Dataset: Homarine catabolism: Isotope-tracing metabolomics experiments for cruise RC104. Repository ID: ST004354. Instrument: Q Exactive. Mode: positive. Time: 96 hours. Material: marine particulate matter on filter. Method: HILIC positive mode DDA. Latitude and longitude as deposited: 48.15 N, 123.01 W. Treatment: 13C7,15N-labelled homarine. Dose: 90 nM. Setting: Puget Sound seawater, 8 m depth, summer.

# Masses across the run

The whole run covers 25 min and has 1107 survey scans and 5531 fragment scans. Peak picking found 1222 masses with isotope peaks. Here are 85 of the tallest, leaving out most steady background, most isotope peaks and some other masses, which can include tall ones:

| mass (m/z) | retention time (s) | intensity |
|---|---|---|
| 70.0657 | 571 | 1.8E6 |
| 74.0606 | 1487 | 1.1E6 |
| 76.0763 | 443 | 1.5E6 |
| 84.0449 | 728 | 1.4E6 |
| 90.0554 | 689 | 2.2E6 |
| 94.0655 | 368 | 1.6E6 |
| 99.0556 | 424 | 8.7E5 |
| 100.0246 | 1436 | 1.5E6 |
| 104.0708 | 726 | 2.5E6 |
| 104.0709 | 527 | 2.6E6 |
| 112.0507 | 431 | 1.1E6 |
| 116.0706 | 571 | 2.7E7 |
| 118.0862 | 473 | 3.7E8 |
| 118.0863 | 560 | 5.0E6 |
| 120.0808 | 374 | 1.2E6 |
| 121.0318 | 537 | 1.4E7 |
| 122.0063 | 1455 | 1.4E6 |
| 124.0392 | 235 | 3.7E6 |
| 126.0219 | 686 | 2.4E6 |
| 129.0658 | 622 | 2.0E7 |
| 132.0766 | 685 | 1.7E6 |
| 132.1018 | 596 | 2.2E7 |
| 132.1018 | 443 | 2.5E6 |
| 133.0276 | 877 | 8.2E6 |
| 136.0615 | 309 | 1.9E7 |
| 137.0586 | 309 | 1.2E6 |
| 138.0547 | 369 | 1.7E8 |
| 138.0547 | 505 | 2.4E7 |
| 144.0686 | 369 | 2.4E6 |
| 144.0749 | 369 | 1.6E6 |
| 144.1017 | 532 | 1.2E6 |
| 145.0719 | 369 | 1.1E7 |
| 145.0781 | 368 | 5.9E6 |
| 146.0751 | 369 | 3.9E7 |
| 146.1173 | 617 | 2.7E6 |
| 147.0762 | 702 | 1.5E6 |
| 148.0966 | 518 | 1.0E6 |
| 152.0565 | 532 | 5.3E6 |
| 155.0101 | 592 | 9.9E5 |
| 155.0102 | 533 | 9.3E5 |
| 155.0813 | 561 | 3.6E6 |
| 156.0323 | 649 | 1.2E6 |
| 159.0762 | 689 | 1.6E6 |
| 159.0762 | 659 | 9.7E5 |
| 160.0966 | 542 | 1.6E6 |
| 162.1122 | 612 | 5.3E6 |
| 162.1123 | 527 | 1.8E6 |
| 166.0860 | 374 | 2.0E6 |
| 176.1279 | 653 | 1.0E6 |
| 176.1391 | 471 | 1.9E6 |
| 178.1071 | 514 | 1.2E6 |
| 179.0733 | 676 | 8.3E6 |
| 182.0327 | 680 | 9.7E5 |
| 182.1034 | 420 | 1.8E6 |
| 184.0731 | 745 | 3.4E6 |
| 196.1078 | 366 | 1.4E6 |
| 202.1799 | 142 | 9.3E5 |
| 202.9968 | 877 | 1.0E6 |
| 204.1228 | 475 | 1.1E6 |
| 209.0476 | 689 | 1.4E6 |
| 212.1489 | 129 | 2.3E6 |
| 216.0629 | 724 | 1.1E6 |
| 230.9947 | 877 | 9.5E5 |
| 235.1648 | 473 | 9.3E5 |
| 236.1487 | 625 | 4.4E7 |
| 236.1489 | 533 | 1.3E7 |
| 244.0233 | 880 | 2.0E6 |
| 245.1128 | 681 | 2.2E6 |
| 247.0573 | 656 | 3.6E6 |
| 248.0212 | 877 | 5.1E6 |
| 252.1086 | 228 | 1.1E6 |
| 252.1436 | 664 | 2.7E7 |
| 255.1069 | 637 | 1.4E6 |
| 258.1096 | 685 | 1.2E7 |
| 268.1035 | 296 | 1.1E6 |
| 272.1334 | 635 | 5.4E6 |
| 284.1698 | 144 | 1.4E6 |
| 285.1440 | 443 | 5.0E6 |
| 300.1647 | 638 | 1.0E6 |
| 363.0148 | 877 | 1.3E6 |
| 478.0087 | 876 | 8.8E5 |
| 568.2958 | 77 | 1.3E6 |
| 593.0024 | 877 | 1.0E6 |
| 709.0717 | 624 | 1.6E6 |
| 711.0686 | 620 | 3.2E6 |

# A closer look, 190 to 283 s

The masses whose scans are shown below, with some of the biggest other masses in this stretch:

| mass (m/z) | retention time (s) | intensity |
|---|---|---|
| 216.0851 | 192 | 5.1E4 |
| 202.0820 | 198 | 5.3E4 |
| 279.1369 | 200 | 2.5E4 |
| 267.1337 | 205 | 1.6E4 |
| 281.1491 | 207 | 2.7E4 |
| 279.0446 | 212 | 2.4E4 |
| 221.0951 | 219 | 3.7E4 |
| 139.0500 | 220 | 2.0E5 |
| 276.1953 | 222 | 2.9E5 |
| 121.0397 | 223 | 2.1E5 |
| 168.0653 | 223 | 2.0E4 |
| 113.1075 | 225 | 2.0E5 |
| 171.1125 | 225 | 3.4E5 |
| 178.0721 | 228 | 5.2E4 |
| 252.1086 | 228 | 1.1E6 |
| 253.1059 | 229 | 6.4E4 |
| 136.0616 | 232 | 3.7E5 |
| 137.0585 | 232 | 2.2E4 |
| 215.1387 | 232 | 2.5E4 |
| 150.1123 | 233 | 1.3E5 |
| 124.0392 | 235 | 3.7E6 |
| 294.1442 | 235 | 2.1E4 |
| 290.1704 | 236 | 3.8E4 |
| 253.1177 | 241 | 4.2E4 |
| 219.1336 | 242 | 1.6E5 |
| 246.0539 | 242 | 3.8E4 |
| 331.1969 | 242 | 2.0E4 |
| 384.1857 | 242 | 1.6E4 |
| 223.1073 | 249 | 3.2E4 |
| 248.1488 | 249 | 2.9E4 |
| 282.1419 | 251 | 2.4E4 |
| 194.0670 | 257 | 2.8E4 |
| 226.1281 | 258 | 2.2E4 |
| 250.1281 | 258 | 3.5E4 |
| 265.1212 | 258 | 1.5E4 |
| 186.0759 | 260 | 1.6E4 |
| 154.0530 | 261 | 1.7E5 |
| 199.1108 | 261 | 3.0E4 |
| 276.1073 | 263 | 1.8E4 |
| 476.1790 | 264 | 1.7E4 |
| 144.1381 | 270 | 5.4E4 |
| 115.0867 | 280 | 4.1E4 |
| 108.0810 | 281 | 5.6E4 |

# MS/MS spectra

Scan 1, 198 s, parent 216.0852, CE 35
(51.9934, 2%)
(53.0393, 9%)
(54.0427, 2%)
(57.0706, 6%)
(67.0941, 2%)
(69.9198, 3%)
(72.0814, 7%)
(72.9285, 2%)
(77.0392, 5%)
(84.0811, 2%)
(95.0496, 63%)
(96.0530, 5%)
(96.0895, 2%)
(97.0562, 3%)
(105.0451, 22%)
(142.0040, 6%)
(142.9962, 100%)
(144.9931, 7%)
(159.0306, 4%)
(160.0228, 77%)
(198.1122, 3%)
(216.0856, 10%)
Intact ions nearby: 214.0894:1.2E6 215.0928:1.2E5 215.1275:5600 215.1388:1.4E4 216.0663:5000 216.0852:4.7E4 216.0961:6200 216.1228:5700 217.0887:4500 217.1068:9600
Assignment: Neutral losses: C4H8 to 160.0228. Low-mass fragments fit 105.0451 C6H5N2+, 95.0496 C6H7O+, 72.0814 C4H10N+.

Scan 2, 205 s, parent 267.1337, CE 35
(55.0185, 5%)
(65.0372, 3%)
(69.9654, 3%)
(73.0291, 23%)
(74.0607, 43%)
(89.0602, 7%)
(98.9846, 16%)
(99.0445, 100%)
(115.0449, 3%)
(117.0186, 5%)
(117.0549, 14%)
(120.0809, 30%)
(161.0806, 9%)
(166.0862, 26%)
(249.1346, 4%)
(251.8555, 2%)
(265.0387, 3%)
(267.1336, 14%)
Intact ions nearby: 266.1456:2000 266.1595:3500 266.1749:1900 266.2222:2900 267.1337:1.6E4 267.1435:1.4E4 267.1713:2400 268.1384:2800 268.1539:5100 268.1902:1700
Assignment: Tentatively H-Thr-Phe-OH, CC(O)C(N)C(=O)NC(Cc1ccccc1)C(=O)O or a related isomer (C13H18N2O4, [M+H]+). Estimated probability 0.52. Likely class: Carboxylic acids and derivatives.
Structure candidates for C13H18N2O4 [M+H]+, most likely first: H-Thr-Phe-OH, CC(O)C(N)C(=O)NC(Cc1ccccc1)C(=O)O: 0.10; none of these: 0.90
Annotated peaks: 55.0185 C3H3O+; 73.0291 C3H5O2+; 74.0607 C3H8NO+; 89.0602 C4H9O2+; 99.0445 C5H7O2+; 117.0186 C4H5O4+; 117.0549 C5H9O3+; 120.0809 C8H10N+; 161.0806 C7H13O4+; 166.0862 C9H12NO2+; 267.1336 C13H19N2O4+ (precursor)

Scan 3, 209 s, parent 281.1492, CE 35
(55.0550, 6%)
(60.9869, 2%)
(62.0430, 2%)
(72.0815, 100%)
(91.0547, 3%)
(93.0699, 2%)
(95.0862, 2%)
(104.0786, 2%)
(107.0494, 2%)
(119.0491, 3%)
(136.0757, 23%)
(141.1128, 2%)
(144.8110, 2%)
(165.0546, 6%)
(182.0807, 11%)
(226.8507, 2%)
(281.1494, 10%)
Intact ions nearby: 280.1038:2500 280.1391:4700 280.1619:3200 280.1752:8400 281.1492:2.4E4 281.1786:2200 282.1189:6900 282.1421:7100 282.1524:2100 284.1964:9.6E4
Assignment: Neutral formula C14H20N2O4 ([M+H]+); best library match Val-Tyr, SMILES CC(C)C(N)C(=O)NC(Cc1ccc(O)cc1)C(=O)O. Stereochemistry is not determined. Class: Organic acids and derivatives / Carboxylic acids and derivatives.
Annotated peaks: 55.0550 C4H7+; 72.0815 C4H10N+ valine immonium; 119.0491 C8H7O+; 136.0757 C8H10NO+ tyrosine immonium; 165.0546 C9H9O3+ (*C(Cc1ccc(O)cc1)C(=O)O); 182.0807 C9H12NO3+ (*NC(Cc1ccc(O)cc1)C(=O)O); 281.1494 C14H21N2O4+ (precursor)

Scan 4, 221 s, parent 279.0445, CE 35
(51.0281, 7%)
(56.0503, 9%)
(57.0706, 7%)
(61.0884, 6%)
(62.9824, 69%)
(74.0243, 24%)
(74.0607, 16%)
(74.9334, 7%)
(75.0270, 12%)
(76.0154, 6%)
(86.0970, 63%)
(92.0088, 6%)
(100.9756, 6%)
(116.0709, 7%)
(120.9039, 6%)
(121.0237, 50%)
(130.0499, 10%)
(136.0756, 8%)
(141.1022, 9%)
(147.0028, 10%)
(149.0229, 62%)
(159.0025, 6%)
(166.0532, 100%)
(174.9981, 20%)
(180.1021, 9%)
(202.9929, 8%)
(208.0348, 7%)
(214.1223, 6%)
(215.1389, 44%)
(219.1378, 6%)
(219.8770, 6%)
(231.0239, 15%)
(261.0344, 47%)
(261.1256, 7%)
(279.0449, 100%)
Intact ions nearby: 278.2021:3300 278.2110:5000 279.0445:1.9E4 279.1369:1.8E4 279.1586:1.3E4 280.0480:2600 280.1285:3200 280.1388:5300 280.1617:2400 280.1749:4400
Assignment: Neutral losses: H2O to 261.0344. Low-mass fragments fit 136.0756 C8H10NO+. The spectrum may be mixed.

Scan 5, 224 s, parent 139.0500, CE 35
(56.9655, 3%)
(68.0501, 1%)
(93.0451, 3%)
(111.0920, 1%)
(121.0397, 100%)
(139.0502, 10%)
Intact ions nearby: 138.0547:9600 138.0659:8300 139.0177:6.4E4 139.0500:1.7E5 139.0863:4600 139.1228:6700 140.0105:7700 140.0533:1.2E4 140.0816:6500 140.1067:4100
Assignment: C6H7N2O2+; most likely C6H6N2O2 as [M+H]+. No structure assigned. Estimated probability 0.98.
Structure candidates for C6H6N2O2 [M+H]+, most likely first: Urocanic acid, O=C(O)C=Cc1cnc[nH]1: 0.49; 2-aminonicotinic acid, Nc1ncccc1C(=O)O: 0.08; none of these: 0.43
Annotated peaks: 121.0397 C6H5N2O+; 139.0502 C6H7N2O2+ (precursor)

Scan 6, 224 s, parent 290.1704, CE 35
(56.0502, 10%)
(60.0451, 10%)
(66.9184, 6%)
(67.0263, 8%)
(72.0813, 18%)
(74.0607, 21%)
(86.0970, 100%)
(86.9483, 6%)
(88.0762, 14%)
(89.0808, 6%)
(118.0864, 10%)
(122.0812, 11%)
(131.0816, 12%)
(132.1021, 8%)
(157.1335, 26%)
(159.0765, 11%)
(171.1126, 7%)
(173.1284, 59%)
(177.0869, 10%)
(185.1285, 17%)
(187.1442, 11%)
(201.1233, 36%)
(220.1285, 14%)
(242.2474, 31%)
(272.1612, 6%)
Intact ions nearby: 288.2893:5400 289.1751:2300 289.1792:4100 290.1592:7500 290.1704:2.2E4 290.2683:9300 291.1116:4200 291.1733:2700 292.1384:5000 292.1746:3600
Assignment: C12H24N3O5+; most likely C12H23N3O5 as [M+H]+. No structure assigned. Estimated probability 1.00.
Structure candidates for C12H23N3O5 [M+H]+, most likely first: Leu-Ala-Ser, CC(C)CC(N)C(=O)NC(C)C(=O)NC(CO)C(=O)O: 0.07; Ile-Ala-Ser, CCC(C)C(N)C(=O)NC(C)C(=O)NC(CO)C(=O)O: 0.03; none of these: 0.90
Annotated peaks: 56.0502 C3H6N+; 60.0451 C2H6NO+; 72.0813 C4H10N+; 74.0607 C3H8NO+; 86.0970 C5H12N+; 88.0762 C4H10NO+; 118.0864 C5H12NO2+; 122.0812 C4H12NO3+; 131.0816 C5H11N2O2+; 132.1021 C6H14NO2+; 157.1335 C8H17N2O+; 159.0765 C6H11N2O3+; 171.1126 C8H15N2O2+; 173.1284 C8H17N2O2+; 177.0869 C6H13N2O4+; 185.1285 C9H17N2O2+; 187.1442 C9H19N2O2+; 201.1233 C9H17N2O3+; 272.1612 C12H22N3O4+

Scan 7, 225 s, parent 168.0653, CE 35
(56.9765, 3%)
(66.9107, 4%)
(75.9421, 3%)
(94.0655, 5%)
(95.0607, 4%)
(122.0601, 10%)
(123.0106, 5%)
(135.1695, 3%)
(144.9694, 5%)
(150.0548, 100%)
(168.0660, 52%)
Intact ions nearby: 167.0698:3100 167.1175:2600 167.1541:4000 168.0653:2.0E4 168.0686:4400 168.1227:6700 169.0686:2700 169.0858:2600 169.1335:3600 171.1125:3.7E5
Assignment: C8H10NO3+; most likely C8H9NO3 as [M+H]+. No structure assigned. Estimated probability 0.97. Likely class: Pyridines and derivatives.
Structure candidates for C8H9NO3 [M+H]+, most likely first: Pyridoxal, Cc1ncc(CO)c(C=O)c1O: 0.15; none of these: 0.85
Annotated peaks: 94.0655 C6H8N+; 122.0601 C7H8NO+; 150.0548 C8H8NO2+; 168.0660 C8H10NO3+ (precursor)

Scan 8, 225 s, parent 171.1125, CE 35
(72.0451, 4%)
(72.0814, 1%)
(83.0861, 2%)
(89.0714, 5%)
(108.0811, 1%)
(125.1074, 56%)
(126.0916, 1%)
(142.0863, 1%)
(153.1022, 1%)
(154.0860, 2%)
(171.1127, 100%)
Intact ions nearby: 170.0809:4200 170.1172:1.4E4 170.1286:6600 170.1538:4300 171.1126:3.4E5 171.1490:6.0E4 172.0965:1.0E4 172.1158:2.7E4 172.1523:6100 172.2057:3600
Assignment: C8H15N2O2+; most likely C8H14N2O2 as [M+H]+. No structure assigned. Estimated probability 0.85. Likely class: Carboxylic acids and derivatives.
Annotated peaks: 72.0451 C3H6NO+; 89.0714 C3H9N2O+; 125.1074 C7H13N2+; 171.1127 C8H15N2O2+ (precursor)

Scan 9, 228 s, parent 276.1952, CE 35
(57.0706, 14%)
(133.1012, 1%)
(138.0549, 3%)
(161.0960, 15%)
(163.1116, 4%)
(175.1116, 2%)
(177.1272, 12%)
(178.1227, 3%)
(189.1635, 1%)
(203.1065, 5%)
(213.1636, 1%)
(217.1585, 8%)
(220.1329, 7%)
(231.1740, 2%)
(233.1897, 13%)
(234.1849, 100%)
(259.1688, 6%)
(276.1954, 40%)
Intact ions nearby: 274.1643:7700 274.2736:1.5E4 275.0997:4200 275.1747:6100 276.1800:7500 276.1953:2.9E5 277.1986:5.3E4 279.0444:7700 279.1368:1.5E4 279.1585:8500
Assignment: The ion is C17H26NO2+. Estimated probability 0.93.
Structure candidates for C17H25NO2 [M+H]+, most likely first: CC(C)(C)c1cc(C2CC(=O)N2)cc(C(C)(C)C)c1O (in silico): 0.10; 3-(3,5-ditert-butyl-2-hydroxyphenyl)prop-2-enamide, CC(C)(C)c1cc(C=CC(N)=O)c(O)c(C(C)(C)C)c1: 0.03; none of these: 0.87
Annotated peaks: 57.0706 C4H9+; 161.0960 C11H13O+; 177.1272 C12H17O+; 203.1065 C13H15O2+; 217.1585 C15H21O+; 220.1329 C13H18NO2+; 233.1897 C16H25O+; 234.1849 C15H24NO+; 259.1688 C17H23O2+; 276.1954 C17H26NO2+ (precursor)

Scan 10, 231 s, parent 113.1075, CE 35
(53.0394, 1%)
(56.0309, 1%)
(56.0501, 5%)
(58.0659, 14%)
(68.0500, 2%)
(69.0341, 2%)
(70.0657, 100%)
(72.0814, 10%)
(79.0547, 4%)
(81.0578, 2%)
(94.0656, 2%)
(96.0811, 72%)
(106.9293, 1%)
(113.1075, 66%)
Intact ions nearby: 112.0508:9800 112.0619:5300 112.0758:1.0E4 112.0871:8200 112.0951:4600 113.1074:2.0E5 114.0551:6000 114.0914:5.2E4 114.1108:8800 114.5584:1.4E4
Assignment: C6H13N2+; most likely C6H12N2 as [M+H]+. No structure assigned. Estimated probability 0.96.
Annotated peaks: 56.0501 C3H6N+; 58.0659 C3H8N+; 70.0657 C4H8N+; 72.0814 C4H10N+; 96.0811 C6H10N+; 113.1075 C6H13N2+ (precursor)

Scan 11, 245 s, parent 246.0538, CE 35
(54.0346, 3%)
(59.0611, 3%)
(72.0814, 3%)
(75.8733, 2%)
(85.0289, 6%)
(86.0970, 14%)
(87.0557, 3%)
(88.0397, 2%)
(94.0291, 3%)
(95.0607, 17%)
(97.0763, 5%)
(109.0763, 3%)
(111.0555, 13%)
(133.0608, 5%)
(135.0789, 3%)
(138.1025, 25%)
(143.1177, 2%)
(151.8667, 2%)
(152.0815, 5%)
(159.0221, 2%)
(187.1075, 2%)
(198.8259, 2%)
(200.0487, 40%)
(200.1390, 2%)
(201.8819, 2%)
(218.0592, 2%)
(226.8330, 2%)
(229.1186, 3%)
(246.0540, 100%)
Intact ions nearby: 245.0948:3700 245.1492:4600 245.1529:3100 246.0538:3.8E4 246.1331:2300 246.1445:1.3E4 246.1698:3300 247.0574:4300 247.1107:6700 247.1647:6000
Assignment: Tentative composition C8H12N3O4S+. Estimated probability 0.51.
Annotated peaks: 54.0346 C3H4N+; 59.0611 C2H7N2+; 72.0814 C4H10N+; 85.0289 C4H5O2+; 86.0970 C5H12N+; 87.0557 C3H7N2O+; 88.0397 C3H6NO2+; 94.0291 C5H4NO+; 95.0607 C5H7N2+; 97.0763 C5H9N2+; 109.0763 C6H9N2+; 111.0555 C5H7N2O+; 133.0608 C4H9N2O3+; 138.1025 C7H12N3+; 152.0815 C7H10N3O+; 200.0487 C7H10N3O2S+; 218.0592 C7H12N3O3S+; 246.0540 C8H12N3O4S+ (precursor)

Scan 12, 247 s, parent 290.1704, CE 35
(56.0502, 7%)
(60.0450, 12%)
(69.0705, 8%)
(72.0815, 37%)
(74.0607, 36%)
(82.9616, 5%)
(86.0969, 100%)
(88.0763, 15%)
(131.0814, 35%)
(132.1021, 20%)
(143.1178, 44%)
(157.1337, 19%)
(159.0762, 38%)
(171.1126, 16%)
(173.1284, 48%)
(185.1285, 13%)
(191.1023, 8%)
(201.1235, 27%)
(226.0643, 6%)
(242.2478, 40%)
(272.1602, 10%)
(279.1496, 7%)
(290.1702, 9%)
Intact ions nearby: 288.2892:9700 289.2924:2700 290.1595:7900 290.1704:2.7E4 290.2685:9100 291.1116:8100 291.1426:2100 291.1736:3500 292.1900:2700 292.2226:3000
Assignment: C12H24N3O5+; most likely C12H23N3O5 as [M+H]+. No structure assigned. Estimated probability 0.99.
Structure candidates for C12H23N3O5 [M+H]+, most likely first: Ser-Ala-Ile, CCC(C)C(NC(=O)C(C)NC(=O)C(N)CO)C(=O)O: 0.22; Ala-Ser-Ile, CCC(C)C(NC(=O)C(CO)NC(=O)C(C)N)C(=O)O: 0.04; none of these: 0.74
Annotated peaks: 56.0502 C3H6N+; 60.0450 C2H6NO+; 69.0705 C5H9+; 72.0815 C4H10N+; 74.0607 C3H8NO+; 86.0969 C5H12N+; 88.0763 C4H10NO+; 131.0814 C5H11N2O2+; 132.1021 C6H14NO2+; 143.1178 C7H15N2O+; 157.1337 C8H17N2O+; 159.0762 C6H11N2O3+; 171.1126 C8H15N2O2+; 173.1284 C8H17N2O2+; 185.1285 C9H17N2O2+; 191.1023 C7H15N2O4+; 201.1235 C9H17N2O3+; 272.1602 C12H22N3O4+; 290.1702 C12H24N3O5+ (precursor)

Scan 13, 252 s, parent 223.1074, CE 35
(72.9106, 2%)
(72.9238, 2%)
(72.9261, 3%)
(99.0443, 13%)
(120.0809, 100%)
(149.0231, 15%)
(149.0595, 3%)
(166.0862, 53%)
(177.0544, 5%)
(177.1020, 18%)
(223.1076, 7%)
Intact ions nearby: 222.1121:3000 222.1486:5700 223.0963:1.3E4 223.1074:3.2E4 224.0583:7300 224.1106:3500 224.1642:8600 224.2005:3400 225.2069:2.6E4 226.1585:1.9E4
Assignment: Glycyl-phenylalanine, NCC(=O)NC(Cc1ccccc1)C(=O)O or a close isomer (C11H14N2O3, [M+H]+). Estimated probability 0.92. Likely class: Carboxylic acids and derivatives.
Annotated peaks: 99.0443 C5H7O2+; 120.0809 C8H10N+; 149.0231 C8H5O3+; 166.0862 C9H12NO2+; 177.0544 C10H9O3+; 177.1020 C10H13N2O+; 223.1076 C11H15N2O3+ (precursor)

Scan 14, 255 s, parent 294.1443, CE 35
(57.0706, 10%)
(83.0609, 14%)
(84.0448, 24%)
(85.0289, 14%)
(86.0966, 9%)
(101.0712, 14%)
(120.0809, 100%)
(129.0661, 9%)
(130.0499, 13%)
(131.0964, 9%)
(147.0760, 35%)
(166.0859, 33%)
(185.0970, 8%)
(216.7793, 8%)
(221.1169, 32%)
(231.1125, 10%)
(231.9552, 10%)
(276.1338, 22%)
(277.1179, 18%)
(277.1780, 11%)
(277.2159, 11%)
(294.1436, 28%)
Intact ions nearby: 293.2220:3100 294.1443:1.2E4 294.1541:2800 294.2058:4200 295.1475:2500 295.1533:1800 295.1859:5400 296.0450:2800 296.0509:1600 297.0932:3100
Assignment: C14H20N3O4+; most likely C14H19N3O4 as [M+H]+. No structure assigned. Estimated probability 0.97. Likely class: Carboxylic acids and derivatives.
Structure candidates for C14H19N3O4 [M+H]+, most likely first: Gln-Phe, NC(=O)CCC(N)C(=O)NC(Cc1ccccc1)C(=O)O: 0.46; none of these: 0.54
Annotated peaks: 57.0706 C4H9+; 83.0609 C4H7N2+; 84.0448 C4H6NO+; 85.0289 C4H5O2+; 86.0966 C5H12N+; 101.0712 C4H9N2O+; 120.0809 C8H10N+; 129.0661 C5H9N2O2+; 130.0499 C5H8NO3+; 147.0760 C5H11N2O3+; 166.0859 C9H12NO2+; 185.0970 C13H13O+; 221.1169 C13H17O3+; 231.1125 C13H15N2O2+; 276.1338 C14H18N3O3+; 277.1179 C14H17N2O4+; 294.1436 C14H20N3O4+ (precursor)

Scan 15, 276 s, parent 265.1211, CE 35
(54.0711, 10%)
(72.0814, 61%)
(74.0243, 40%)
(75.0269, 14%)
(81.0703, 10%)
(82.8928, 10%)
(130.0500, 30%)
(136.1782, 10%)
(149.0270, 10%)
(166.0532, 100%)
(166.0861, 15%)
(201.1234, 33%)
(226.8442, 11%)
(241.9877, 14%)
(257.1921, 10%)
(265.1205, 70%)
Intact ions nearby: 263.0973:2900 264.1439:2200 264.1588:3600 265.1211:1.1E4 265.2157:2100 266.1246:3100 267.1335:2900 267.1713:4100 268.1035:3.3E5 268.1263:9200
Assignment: Low-mass fragments fit 130.0500 C5H8NO3+, 81.0703 C6H9+, 74.0243 C2H4NO2+.

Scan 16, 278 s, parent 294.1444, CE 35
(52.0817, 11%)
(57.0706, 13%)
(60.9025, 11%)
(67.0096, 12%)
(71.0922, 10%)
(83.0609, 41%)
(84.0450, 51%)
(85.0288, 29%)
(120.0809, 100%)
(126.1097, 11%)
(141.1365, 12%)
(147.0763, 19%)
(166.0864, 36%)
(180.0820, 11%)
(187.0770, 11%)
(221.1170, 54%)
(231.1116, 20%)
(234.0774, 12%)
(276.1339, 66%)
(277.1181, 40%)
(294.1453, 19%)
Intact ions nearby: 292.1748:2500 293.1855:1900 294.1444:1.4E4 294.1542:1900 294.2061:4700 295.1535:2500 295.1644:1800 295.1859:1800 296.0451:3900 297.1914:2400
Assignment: C14H20N3O4+; most likely C14H19N3O4 as [M+H]+. No structure assigned. Estimated probability 0.98. Likely class: Carboxylic acids and derivatives.
Structure candidates for C14H19N3O4 [M+H]+, most likely first: Gln-Phe, NC(=O)CCC(N)C(=O)NC(Cc1ccccc1)C(=O)O: 0.46; none of these: 0.54
Annotated peaks: 57.0706 C4H9+; 83.0609 C4H7N2+; 84.0450 C4H6NO+; 85.0288 C4H5O2+; 120.0809 C8H10N+; 147.0763 C5H11N2O3+; 166.0864 C9H12NO2+; 180.0820 C13H10N+; 221.1170 C13H17O3+; 234.0774 C12H12NO4+; 276.1339 C14H18N3O3+; 277.1181 C14H17N2O4+; 294.1453 C14H20N3O4+ (precursor)

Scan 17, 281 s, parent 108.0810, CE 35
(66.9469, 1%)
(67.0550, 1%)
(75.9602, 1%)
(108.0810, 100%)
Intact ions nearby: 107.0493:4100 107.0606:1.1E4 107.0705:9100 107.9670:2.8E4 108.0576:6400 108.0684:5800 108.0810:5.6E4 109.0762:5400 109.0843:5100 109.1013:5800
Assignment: Tentative composition C7H10N+.

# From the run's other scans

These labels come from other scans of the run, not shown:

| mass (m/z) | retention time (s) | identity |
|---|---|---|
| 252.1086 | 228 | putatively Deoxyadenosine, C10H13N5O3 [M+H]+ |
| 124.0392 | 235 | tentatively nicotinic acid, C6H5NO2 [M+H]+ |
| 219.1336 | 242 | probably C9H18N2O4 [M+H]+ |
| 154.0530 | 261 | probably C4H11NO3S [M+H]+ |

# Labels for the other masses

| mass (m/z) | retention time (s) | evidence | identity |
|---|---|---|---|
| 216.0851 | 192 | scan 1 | unknown |
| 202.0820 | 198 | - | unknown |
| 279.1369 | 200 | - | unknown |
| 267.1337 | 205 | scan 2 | tentatively H-Thr-Phe-OH or an isomer, C13H18N2O4 [M+H]+ |
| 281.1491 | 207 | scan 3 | putatively Val-Tyr, C14H20N2O4 [M+H]+ |
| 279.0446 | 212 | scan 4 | unknown |
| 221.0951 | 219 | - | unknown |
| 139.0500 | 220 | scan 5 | probably C6H6N2O2 [M+H]+ |
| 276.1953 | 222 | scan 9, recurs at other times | C17H26NO2+ (perhaps background, or a peak's tail) |
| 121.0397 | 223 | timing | probably [M+H-H2O]+ of the molecule that gives 139.0500 (C6H6N2O2) |
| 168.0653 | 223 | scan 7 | probably C8H9NO3 [M+H]+ |
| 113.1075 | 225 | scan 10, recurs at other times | probably C6H12N2 [M+H]+ (perhaps background, or a peak's tail) |
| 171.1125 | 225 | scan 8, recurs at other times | probably C8H14N2O2 [M+H]+ (perhaps background, or a peak's tail) |
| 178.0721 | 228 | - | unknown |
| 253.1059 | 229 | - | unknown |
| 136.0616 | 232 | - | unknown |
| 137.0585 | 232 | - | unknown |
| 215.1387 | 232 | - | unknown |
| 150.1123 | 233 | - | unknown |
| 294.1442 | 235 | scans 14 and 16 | probably C14H19N3O4 [M+H]+ |
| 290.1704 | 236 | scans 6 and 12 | probably C12H23N3O5 [M+H]+ |
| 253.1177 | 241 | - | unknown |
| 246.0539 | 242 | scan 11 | tentatively C8H12N3O4S+ |
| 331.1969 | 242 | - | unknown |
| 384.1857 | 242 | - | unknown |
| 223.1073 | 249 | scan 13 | Glycyl-phenylalanine or an isomer, C11H14N2O3 [M+H]+ |
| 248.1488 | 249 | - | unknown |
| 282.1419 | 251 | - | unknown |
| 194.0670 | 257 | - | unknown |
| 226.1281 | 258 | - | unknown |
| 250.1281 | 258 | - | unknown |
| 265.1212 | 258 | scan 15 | unknown |
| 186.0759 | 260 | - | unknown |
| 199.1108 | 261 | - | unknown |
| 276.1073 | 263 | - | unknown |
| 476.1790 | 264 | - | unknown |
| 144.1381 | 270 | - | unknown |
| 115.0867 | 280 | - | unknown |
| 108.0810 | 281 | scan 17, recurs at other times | tentatively C7H10N+ (perhaps background, or a peak's tail) |

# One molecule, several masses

- At 220 s, 2 masses probably come from one molecule, C6H6N2O2: 139.0500 [M+H]+ and 121.0397 [M+H-H2O]+.